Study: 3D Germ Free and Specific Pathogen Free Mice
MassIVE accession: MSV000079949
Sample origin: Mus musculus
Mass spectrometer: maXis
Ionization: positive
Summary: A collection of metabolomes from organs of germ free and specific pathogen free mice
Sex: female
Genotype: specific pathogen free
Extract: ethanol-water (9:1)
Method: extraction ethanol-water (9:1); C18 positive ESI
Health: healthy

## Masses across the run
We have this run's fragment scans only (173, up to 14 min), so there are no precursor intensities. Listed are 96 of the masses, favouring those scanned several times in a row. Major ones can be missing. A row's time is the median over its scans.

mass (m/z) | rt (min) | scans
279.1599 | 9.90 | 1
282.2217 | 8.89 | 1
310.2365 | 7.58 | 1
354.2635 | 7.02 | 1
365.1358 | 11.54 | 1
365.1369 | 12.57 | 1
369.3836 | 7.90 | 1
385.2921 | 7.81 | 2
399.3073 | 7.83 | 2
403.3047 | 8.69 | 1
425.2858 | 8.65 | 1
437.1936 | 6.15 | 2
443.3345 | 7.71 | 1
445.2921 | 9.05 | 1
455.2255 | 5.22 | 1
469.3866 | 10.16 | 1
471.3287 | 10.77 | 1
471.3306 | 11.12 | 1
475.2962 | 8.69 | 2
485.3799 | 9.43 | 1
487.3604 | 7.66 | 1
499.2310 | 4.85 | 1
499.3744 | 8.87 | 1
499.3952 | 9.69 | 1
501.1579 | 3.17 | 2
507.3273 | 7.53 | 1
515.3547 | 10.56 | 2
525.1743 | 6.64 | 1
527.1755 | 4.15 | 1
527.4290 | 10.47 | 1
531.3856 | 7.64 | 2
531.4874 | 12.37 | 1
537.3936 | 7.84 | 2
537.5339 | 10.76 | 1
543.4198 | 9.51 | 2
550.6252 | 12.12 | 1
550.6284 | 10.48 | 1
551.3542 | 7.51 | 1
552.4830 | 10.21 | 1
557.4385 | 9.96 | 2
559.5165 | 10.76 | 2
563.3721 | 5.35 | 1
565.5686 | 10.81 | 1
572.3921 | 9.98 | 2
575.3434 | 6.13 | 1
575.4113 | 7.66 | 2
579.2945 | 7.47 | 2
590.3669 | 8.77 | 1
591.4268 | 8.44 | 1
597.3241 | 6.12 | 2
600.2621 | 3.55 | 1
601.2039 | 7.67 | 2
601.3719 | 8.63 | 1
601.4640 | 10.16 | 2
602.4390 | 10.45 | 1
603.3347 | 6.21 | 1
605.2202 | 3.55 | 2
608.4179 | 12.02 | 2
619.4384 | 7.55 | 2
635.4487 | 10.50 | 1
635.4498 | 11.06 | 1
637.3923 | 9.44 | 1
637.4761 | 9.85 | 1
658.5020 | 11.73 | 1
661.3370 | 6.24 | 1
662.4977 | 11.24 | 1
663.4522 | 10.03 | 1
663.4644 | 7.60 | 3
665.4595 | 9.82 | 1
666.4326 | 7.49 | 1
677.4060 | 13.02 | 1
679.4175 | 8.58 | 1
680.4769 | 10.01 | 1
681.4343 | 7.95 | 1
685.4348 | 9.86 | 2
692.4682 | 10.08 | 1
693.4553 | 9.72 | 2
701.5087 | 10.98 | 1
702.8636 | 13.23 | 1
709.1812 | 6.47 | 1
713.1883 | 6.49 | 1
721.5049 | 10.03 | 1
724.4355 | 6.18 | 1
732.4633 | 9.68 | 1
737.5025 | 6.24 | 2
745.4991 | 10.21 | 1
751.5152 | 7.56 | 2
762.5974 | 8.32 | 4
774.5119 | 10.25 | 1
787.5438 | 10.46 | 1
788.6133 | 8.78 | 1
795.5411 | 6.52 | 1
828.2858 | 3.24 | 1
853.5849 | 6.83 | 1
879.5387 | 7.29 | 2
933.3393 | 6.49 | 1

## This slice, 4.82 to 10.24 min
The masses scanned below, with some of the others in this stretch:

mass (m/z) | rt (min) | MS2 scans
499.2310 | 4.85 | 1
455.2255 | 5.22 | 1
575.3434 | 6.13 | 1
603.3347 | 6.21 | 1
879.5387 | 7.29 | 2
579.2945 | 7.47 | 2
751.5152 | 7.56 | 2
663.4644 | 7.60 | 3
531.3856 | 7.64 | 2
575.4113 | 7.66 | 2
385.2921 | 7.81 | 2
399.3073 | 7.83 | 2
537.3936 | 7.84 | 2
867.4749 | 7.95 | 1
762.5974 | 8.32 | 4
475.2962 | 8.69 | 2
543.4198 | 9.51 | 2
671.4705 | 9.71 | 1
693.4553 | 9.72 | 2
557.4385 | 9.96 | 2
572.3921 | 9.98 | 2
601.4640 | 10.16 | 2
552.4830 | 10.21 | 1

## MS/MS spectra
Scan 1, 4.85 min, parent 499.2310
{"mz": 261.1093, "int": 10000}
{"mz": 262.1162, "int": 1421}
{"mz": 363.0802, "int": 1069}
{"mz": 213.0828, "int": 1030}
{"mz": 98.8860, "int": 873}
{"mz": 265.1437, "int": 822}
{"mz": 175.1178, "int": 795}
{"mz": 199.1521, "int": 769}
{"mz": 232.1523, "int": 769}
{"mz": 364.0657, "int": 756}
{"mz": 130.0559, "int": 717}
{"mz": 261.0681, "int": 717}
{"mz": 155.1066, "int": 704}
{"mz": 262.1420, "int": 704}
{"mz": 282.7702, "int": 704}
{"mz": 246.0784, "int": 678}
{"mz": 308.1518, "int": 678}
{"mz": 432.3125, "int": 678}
Ion formula probably C26H36NaO8+. (p = 0.60).
Assigned peaks: 155.1066 C9H15O2+; 261.1093 C13H18NaO4+; 262.1162 C13H19NaO4+•; 265.1437 C15H21O4+

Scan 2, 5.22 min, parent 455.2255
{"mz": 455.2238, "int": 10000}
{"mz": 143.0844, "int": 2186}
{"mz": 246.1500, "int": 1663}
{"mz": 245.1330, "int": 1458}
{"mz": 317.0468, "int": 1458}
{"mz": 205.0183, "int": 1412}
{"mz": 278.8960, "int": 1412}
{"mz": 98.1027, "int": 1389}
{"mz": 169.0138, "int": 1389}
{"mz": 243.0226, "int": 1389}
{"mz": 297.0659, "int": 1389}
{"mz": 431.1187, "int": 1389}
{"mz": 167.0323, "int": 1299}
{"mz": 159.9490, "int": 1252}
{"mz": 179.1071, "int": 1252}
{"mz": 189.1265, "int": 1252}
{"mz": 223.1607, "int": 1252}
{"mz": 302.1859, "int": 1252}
Ion formula probably C21H36NaO9+. Another ion of the same compound would help confirm this.

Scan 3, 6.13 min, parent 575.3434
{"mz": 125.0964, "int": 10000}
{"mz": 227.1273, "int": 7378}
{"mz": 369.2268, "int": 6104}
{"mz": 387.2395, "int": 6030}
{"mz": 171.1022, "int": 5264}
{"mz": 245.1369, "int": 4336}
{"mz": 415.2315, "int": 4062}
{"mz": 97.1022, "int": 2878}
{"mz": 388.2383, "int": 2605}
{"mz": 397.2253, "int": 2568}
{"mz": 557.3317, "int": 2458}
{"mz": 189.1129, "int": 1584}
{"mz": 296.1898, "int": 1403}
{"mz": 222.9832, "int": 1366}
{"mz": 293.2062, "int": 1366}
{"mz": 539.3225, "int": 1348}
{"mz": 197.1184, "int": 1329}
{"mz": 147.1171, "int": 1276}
Ion formula probably C30H47N4O7+. (p = 0.58).
Assigned peaks: 97.1022 C7H13+; 125.0964 C8H13O+; 147.1171 C11H15+; 171.1022 C9H15O3+; 197.1184 C11H17O3+; 227.1273 C12H19O4+; 293.2062 C13H29N2O5+; 296.1898 C19H24N2O+•; 388.2383 C27H32O2+•; 539.3225 C30H43N4O5+ loss of 2 H2O; 557.3317 C30H45N4O6+ loss of H2O

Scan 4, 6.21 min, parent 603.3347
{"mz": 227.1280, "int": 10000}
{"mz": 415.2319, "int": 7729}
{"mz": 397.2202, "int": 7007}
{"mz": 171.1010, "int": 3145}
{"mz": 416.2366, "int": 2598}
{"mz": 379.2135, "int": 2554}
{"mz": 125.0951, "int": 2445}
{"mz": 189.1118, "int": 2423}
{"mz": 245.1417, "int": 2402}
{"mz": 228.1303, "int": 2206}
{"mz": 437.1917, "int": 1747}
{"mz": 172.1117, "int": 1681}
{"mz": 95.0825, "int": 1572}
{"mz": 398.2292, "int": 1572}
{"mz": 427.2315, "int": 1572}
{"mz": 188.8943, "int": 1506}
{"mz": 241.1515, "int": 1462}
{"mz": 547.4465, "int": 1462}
Ion formula probably C30H51O12+. This scan alone may not settle the call.

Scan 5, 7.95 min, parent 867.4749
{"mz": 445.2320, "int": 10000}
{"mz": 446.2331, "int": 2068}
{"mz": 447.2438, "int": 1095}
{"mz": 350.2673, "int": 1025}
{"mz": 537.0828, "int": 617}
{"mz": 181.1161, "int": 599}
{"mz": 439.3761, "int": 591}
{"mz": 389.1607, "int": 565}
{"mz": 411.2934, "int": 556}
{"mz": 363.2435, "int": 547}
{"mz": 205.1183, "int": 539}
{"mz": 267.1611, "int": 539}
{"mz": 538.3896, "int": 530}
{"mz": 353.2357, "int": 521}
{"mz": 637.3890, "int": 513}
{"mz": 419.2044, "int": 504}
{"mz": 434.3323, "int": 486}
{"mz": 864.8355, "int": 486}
Tentatively dibutyl 2-dibutoxyphosphorylbutanedioate, CCCCOC(=O)CC(C(=O)OCCCC)P(=O)(OCCCC)OCCCC (C20H39O7P, [2M+Na]+). Another ion of the same compound would help confirm this. (p = 0.53).
Assigned peaks: 445.2320 C20H39NaO7P+

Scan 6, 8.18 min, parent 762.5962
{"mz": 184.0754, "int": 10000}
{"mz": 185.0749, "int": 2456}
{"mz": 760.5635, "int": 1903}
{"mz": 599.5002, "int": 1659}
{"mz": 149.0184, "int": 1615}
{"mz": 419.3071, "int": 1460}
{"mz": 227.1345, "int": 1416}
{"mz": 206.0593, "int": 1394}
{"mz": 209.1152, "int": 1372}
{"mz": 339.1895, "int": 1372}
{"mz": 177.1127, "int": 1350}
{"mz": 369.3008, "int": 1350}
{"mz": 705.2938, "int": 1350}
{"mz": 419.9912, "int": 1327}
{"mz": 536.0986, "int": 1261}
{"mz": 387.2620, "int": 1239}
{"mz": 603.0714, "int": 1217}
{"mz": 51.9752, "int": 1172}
Ion formula probably C42H85NO8P+. This scan alone may not settle the call.

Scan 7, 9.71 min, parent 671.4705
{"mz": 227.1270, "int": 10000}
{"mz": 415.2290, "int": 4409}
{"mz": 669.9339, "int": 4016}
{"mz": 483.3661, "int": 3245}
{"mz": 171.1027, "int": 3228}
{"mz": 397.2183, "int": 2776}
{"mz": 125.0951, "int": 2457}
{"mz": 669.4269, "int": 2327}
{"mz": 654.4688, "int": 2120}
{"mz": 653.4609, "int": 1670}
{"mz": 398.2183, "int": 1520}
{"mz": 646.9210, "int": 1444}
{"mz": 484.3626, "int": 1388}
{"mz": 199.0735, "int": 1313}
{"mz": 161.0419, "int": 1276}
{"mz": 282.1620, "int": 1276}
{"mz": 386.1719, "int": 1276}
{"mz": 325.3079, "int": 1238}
Mass differences fit H2O to 653.4609.

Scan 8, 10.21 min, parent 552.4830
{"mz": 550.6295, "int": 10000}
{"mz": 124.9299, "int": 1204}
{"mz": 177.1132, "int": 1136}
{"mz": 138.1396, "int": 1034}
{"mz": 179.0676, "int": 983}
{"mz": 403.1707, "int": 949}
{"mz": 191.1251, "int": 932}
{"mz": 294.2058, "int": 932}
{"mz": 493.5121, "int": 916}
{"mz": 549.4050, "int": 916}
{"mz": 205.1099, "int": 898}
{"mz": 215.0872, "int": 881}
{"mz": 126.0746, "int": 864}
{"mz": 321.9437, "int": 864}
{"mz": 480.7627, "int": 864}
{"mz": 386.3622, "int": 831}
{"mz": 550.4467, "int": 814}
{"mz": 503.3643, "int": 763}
Ion formula probably C30H66NO7+. This scan alone may not settle the call. Much of the strong signal is not assigned to this ion.

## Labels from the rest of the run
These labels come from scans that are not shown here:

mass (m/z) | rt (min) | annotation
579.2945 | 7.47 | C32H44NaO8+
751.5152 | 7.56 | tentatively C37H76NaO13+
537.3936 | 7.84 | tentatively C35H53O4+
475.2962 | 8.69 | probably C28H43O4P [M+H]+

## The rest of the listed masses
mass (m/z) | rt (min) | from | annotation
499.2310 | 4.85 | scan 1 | tentatively C26H36NaO8+
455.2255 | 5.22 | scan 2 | tentatively C21H36NaO9+
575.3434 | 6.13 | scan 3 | tentatively C30H47N4O7+
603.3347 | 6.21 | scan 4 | tentatively C30H51O12+
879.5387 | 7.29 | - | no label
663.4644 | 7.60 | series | probably an ethoxylated polymer, in a series with steps of C2H4O
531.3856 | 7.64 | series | probably an ethoxylated polymer, in a series with steps of C2H4O
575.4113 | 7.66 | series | probably an ethoxylated polymer, in a series with steps of C2H4O
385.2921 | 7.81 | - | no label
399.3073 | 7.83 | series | probably an ethoxylated polymer, in a series with steps of C2H4O
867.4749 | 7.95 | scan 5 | tentatively dibutyl 2-dibutoxyphosphorylbutanedioate, C20H39O7P [2M+Na]+, usually a lab contaminant
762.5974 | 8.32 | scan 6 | tentatively C42H85NO8P+
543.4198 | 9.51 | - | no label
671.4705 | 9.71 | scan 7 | no label
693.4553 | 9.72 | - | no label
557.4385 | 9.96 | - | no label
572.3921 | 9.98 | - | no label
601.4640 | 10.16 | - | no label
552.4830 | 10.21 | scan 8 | tentatively C30H66NO7+ (the spectrum may be mixed)